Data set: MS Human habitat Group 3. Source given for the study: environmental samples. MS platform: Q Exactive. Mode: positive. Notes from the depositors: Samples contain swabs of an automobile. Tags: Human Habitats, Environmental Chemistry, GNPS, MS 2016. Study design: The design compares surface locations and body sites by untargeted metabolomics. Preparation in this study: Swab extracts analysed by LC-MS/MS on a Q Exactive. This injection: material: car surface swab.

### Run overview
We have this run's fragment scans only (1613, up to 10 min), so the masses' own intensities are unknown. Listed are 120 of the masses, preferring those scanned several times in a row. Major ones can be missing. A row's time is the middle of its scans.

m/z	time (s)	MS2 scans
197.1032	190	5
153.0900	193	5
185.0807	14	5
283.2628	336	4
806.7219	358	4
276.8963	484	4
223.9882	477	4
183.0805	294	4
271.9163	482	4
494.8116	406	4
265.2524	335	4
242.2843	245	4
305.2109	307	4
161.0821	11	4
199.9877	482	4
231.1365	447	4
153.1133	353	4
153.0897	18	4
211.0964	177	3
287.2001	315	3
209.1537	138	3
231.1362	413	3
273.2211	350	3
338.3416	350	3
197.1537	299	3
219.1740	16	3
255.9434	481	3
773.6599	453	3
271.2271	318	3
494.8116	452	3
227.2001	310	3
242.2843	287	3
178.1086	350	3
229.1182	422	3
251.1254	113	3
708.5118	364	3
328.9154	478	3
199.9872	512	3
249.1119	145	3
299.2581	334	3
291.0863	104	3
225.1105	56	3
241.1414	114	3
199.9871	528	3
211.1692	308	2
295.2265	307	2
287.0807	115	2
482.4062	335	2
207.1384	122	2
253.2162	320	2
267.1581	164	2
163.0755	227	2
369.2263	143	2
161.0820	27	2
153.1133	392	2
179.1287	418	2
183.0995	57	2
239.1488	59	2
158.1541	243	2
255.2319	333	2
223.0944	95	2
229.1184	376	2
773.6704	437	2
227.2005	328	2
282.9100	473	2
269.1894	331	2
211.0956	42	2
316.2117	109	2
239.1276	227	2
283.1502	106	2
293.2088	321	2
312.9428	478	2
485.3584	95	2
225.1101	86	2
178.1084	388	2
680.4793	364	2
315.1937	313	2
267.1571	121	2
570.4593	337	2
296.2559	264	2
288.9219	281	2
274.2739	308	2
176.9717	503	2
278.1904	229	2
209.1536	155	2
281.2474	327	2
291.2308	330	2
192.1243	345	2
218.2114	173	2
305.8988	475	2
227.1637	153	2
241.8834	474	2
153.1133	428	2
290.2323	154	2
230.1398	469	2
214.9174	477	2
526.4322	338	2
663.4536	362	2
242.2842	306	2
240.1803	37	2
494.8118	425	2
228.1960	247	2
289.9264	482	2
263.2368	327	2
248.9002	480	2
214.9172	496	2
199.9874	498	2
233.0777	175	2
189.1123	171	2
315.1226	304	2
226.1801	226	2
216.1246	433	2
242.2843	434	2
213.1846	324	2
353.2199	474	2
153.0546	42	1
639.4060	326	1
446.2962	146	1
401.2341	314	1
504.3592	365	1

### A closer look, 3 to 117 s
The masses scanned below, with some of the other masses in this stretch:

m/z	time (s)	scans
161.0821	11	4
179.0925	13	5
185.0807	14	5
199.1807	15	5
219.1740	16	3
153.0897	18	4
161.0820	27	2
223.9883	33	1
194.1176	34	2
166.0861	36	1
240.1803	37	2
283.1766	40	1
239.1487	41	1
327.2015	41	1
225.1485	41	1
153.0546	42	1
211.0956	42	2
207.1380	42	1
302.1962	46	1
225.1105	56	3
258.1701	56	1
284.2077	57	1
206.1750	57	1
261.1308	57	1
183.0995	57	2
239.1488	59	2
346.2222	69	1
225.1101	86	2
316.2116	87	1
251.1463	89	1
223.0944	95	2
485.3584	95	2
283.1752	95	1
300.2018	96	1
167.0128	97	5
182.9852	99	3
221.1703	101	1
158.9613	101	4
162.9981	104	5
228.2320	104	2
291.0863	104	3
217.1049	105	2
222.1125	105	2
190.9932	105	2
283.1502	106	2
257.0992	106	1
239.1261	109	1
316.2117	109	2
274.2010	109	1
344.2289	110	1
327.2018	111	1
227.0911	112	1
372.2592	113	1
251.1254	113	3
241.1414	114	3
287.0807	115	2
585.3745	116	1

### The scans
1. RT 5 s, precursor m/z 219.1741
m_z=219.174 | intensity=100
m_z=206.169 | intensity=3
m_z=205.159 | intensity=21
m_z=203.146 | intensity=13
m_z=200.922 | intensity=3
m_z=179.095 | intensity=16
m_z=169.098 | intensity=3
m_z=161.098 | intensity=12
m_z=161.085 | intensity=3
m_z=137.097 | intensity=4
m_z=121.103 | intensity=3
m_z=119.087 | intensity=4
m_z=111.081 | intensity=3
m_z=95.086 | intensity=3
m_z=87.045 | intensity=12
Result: Best ion formula, uncertain: C15H23O+. This scan alone may not settle the call.

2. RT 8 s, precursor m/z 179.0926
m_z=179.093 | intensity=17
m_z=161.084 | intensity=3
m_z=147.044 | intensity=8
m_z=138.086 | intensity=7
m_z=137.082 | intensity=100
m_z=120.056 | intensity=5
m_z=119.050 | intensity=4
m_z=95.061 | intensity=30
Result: Best ion formula, uncertain: C8H11N4O+.
Peak assignments:
- 179.093 precursor
- 137.082 C6H9N4+
- 120.056 C6H6N3+
- 95.061 C5H7N2+

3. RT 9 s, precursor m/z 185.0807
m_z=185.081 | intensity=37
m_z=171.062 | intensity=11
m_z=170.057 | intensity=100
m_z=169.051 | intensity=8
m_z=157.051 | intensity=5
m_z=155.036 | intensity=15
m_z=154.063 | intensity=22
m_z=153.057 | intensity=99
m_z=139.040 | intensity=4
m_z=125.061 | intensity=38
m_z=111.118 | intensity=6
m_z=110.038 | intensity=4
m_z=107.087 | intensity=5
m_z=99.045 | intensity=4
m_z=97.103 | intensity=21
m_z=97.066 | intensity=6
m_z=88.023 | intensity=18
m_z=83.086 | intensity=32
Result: Ion C9H13O4+, likely [M+H]+ of C9H12O4; structure open. Much of the strong signal is not assigned to this ion.

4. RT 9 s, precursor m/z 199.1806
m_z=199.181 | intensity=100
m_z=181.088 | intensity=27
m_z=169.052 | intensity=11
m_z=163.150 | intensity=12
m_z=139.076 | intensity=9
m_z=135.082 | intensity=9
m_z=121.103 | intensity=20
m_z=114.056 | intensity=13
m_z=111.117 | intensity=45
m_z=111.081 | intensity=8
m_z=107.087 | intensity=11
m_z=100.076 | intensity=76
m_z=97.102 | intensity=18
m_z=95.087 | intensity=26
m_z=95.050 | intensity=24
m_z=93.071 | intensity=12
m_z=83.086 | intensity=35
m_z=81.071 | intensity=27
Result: Best ion formula, uncertain: C11H23N2O+. This spectrum alone may not be enough to confirm it.
Peak assignments:
- 199.181 precursor
- 111.117 C8H15+
- 111.081 C7H11O+
- 107.087 C8H11+
- 100.076 C5H10NO+
- 97.102 C7H13+
- 95.087 C7H11+
- 93.071 C7H9+
- 83.086 C6H11+
Possible structures for C11H22N2O [M+H]+ (probability):
- Cycluron, CN(C)C(=O)NC1CCCCCCC1 (0.16)
- something else (0.84)

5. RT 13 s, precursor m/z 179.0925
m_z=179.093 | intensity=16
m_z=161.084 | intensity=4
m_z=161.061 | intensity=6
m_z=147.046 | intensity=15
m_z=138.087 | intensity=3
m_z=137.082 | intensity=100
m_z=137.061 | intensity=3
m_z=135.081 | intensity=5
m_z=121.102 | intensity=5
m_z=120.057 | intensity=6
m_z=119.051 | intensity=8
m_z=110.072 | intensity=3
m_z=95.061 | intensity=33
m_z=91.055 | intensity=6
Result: Best ion formula, uncertain: C8H11N4O+.
Peak assignments:
- 179.093 precursor
- 137.082 C6H9N4+
- 95.061 C5H7N2+

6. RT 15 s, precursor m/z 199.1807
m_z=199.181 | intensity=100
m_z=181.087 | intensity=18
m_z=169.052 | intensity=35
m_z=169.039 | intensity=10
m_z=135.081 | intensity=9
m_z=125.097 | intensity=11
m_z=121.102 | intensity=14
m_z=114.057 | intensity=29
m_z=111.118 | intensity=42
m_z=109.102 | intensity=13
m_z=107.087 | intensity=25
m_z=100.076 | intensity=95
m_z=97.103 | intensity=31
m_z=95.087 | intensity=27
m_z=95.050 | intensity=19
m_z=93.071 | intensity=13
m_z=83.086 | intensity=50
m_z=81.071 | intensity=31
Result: Best ion formula, uncertain: C11H23N2O+. This spectrum alone may not be enough to confirm it.

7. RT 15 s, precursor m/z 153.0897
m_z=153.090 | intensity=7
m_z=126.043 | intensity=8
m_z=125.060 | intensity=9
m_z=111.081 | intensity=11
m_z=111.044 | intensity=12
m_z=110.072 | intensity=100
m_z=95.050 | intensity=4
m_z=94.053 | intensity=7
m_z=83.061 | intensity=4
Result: Ion C9H13O2+, likely [M+H]+ of C9H12O2; structure open.

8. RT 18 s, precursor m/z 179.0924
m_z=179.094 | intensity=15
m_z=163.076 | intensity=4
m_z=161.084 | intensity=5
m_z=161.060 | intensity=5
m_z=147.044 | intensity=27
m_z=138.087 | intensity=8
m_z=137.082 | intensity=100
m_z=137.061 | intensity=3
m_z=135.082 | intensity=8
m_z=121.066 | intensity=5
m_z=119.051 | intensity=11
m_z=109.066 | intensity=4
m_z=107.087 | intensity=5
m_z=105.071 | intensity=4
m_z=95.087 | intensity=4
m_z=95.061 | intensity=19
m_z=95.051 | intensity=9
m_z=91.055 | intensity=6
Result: Best ion formula, uncertain: C8H11N4O+. This scan alone may not settle the call.
Peak assignments:
- 179.094 precursor
- 147.044 C7H5N3O+•
- 137.082 C6H9N4+
- 95.061 C5H7N2+

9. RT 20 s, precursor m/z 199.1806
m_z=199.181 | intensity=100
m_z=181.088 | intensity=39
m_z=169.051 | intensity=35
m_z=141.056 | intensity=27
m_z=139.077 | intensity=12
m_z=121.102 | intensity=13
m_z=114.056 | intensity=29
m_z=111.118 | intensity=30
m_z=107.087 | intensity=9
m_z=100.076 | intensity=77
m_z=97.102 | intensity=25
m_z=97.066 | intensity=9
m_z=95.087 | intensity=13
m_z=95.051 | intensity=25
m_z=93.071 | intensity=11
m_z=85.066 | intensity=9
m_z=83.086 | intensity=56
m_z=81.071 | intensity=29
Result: Likely inorganic or metal-containing ion. This scan alone may not settle the call.

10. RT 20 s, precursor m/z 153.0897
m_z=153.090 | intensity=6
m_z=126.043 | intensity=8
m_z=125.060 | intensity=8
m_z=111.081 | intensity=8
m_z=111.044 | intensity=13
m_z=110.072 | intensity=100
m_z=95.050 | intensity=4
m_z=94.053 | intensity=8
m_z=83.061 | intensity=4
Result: Ion C9H13O2+, likely [M+H]+ of C9H12O2; structure open.

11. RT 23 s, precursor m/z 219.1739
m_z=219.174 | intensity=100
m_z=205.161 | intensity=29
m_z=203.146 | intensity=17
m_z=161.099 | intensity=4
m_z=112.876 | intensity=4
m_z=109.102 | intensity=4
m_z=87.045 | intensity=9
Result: The ion is C15H23O+. This scan alone may not settle the call.

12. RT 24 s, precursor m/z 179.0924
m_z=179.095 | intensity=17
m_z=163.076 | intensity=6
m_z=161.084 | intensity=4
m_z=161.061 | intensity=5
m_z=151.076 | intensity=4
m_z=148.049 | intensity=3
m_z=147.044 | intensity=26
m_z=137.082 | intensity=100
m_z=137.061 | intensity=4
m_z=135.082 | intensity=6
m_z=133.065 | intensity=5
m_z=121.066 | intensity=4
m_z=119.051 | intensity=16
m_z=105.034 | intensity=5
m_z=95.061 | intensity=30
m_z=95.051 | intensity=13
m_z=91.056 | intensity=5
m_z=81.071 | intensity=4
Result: Best ion formula, uncertain: C8H11N4O+. This scan alone may not settle the call.
Peak assignments:
- 179.095 precursor
- 147.044 C7H5N3O+•
- 137.082 C6H9N4+
- 95.061 C5H7N2+

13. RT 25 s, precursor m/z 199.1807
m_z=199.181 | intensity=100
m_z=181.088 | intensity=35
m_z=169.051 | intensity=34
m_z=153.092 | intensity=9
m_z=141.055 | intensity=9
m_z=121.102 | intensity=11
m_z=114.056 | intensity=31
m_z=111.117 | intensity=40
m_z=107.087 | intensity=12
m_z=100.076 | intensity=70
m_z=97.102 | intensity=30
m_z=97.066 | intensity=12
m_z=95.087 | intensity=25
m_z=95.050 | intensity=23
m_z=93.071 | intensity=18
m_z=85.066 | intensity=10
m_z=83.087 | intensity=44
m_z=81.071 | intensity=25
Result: Likely inorganic or metal-containing ion. This scan alone may not settle the call.

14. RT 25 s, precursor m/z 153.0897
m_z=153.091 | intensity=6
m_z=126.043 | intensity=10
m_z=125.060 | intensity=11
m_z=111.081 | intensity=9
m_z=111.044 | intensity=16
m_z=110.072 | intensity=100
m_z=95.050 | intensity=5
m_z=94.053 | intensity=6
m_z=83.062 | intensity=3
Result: Ion C9H13O2+, likely [M+H]+ of C9H12O2; structure open.

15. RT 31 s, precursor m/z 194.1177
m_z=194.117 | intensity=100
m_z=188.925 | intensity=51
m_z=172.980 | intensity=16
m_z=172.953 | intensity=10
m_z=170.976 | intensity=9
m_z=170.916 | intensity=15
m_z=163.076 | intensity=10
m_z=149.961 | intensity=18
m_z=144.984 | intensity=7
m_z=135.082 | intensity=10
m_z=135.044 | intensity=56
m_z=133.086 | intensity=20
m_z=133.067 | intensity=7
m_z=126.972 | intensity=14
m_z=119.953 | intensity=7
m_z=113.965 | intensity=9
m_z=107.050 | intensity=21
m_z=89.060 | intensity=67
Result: The ion is C11H16NO2+. This scan alone may not settle the call.

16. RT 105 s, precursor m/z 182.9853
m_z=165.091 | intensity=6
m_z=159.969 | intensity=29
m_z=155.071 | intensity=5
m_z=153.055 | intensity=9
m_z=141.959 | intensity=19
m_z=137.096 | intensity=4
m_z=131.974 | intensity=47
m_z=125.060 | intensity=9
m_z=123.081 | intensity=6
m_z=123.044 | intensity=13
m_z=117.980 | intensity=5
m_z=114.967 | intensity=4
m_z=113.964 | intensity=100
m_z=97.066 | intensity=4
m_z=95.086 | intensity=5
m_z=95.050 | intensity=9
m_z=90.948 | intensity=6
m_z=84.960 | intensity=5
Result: Probably not a sample metabolite as such: iron adduct ion, FeC5H7N2O2+. This scan alone may not settle the call.

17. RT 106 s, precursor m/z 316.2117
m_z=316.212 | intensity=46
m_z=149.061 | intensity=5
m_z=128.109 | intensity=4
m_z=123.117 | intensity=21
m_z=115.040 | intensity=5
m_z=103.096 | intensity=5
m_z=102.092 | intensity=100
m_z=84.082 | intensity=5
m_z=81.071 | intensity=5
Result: Ion C16H30NO5+, likely [M+H]+ of C16H29NO5; structure open. This scan alone may not settle the call.
Peak assignments:
- 316.212 precursor
- 123.117 C9H15+
- 115.040 C5H7O3+
- 102.092 C5H12NO+
- 84.082 C5H10N+
Possible structures for C16H29NO5 [M+H]+ (probability):
- COC(=O)CCC(=O)OCCN1C(C)(C)CC(O)CC1(C)C (0.10)
- something else (0.90)

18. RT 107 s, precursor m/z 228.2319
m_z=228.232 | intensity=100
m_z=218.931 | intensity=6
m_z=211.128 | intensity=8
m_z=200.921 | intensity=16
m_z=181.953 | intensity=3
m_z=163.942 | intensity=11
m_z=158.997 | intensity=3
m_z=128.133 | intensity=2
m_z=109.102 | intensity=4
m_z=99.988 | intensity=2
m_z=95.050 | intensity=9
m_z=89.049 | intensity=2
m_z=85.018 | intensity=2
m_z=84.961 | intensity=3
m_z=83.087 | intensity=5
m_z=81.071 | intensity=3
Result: Likely inorganic or metal-containing ion. This scan alone may not settle the call.

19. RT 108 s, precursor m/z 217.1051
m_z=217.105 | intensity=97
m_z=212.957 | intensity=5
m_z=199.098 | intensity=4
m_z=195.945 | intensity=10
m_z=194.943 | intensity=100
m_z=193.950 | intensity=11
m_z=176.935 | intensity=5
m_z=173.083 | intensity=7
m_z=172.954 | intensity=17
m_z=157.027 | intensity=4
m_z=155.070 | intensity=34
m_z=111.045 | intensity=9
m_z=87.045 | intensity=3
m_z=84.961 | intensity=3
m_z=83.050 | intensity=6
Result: Likely inorganic or metal-containing ion.

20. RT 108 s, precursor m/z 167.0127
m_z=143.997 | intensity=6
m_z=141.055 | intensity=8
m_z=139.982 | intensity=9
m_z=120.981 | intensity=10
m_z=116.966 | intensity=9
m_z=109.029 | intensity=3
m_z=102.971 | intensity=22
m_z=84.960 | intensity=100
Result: Likely inorganic or metal-containing ion.

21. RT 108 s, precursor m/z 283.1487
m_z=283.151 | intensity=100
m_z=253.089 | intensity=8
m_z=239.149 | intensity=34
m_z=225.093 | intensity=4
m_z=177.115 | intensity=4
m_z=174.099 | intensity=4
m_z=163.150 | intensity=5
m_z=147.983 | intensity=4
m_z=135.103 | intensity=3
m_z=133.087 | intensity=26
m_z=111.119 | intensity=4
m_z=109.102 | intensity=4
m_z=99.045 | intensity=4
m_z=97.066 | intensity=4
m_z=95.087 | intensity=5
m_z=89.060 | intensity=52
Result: Best ion formula, uncertain: C12H28O3PS+. This spectrum alone may not be enough to confirm it.

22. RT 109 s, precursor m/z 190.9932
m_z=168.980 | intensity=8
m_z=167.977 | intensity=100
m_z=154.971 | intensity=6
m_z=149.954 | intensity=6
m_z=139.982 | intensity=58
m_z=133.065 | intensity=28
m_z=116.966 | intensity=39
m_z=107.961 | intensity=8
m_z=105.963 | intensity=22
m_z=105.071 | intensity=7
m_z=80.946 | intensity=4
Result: Likely inorganic or metal-containing ion.

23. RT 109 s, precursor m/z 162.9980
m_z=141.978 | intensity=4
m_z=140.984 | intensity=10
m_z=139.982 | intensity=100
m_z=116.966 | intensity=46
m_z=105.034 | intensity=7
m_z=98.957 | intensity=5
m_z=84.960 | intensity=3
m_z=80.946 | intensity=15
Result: Likely inorganic or metal-containing ion.

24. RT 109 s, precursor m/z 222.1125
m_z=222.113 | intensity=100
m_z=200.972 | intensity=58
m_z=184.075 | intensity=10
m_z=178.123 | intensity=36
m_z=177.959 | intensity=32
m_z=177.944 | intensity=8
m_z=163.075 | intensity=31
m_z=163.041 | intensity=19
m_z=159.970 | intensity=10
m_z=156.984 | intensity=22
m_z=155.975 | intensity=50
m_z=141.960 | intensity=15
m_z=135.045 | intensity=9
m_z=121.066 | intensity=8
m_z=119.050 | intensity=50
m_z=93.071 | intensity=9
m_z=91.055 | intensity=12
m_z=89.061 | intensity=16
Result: The ion is C12H16NO3+.

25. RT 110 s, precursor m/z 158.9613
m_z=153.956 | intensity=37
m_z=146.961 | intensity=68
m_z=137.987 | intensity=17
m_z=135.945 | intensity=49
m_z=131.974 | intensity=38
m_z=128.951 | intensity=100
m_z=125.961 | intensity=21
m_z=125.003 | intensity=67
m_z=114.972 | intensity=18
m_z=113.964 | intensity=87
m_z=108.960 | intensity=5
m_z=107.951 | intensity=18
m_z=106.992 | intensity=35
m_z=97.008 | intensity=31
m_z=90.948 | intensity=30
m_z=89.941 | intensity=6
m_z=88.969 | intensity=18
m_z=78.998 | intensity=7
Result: Likely salt cluster ion.

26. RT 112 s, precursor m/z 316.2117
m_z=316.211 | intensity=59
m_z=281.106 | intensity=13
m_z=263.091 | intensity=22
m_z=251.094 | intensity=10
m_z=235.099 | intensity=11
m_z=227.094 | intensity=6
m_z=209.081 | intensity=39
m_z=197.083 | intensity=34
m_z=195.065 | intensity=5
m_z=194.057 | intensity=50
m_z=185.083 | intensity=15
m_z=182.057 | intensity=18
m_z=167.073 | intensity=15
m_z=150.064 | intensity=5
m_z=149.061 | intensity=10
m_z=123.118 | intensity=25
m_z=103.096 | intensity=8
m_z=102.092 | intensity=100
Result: The ion is C16H30NO5+. This scan alone may not settle the call. Much of the strong signal is not assigned to this ion.

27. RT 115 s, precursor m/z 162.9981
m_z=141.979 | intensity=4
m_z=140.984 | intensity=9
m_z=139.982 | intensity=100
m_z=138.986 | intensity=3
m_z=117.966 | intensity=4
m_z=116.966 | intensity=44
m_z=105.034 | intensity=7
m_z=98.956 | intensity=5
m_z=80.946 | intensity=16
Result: Likely inorganic or metal-containing ion.

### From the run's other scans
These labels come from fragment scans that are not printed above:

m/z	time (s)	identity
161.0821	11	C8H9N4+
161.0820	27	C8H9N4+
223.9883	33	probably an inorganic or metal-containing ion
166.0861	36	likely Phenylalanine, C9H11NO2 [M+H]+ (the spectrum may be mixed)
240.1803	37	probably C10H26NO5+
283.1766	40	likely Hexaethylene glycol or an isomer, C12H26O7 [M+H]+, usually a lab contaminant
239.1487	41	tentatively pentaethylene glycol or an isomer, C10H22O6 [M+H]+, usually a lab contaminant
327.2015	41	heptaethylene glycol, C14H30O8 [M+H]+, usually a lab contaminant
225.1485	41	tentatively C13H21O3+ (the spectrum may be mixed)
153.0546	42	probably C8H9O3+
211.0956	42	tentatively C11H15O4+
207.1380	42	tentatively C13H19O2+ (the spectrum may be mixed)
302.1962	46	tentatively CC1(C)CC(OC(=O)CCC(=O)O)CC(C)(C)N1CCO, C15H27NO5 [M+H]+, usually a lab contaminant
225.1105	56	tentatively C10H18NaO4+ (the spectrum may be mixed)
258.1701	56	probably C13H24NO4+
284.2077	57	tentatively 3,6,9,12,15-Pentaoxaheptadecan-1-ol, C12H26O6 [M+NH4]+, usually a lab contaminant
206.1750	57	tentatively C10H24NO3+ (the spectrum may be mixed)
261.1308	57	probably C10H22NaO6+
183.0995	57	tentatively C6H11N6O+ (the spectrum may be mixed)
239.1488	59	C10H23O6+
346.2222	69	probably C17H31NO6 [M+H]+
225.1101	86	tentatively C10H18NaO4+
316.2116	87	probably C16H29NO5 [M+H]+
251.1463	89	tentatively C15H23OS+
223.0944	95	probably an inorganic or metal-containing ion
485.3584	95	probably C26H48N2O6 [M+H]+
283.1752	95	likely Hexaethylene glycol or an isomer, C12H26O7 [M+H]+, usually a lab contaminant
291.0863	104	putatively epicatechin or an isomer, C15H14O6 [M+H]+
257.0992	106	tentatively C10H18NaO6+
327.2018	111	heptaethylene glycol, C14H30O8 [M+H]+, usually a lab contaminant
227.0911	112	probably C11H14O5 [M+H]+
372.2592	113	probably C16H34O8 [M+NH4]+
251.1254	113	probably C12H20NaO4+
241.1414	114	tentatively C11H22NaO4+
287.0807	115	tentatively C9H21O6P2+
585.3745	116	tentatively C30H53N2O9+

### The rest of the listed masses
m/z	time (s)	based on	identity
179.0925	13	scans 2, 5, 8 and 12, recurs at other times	tentatively C8H11N4O+ (perhaps background, or a peak's tail)
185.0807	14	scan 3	probably C9H12O4 [M+H]+ (the spectrum may be mixed)
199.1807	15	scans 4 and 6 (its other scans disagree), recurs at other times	tentatively C11H23N2O+ (perhaps background, or a peak's tail)
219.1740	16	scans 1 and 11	tentatively C15H23O+
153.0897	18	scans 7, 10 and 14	probably C9H12O2 [M+H]+
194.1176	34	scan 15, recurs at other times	probably C11H16NO2+ (perhaps background, or a peak's tail)
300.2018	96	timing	probably [M+NH4]+ of the molecule that gives 283.1752 (likely Hexaethylene glycol or an isomer), usually a lab contaminant
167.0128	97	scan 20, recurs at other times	probably an inorganic or metal-containing ion (perhaps background, or a peak's tail)
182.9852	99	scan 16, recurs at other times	probably an iron adduct ion (perhaps background, or a peak's tail)
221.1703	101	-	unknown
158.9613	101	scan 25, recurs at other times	probably a salt cluster ion (perhaps background, or a peak's tail)
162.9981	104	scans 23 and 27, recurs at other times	probably an inorganic or metal-containing ion (perhaps background, or a peak's tail)
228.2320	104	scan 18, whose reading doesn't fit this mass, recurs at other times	unknown (perhaps background, or a peak's tail)
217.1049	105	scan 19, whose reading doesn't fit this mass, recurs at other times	unknown (perhaps background, or a peak's tail)
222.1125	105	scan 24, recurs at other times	probably C12H16NO3+ (perhaps background, or a peak's tail)
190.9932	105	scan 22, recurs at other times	probably an inorganic or metal-containing ion (perhaps background, or a peak's tail)
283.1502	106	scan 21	tentatively C12H28O3PS+
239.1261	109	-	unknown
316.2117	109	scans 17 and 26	probably C16H29NO5 [M+H]+
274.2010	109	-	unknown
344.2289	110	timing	probably [M+NH4]+ of the molecule that gives 327.2018 (heptaethylene glycol), usually a lab contaminant

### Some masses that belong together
- At 95 s, 2 masses probably come from one molecule, likely Hexaethylene glycol or an isomer (C12H26O7), usually a lab contaminant: 283.1752 [M+H]+ and 300.2018 [M+NH4]+.
- At 111 s, 2 masses probably come from one molecule, heptaethylene glycol (C14H30O8), usually a lab contaminant: 327.2018 [M+H]+ and 344.2289 [M+NH4]+.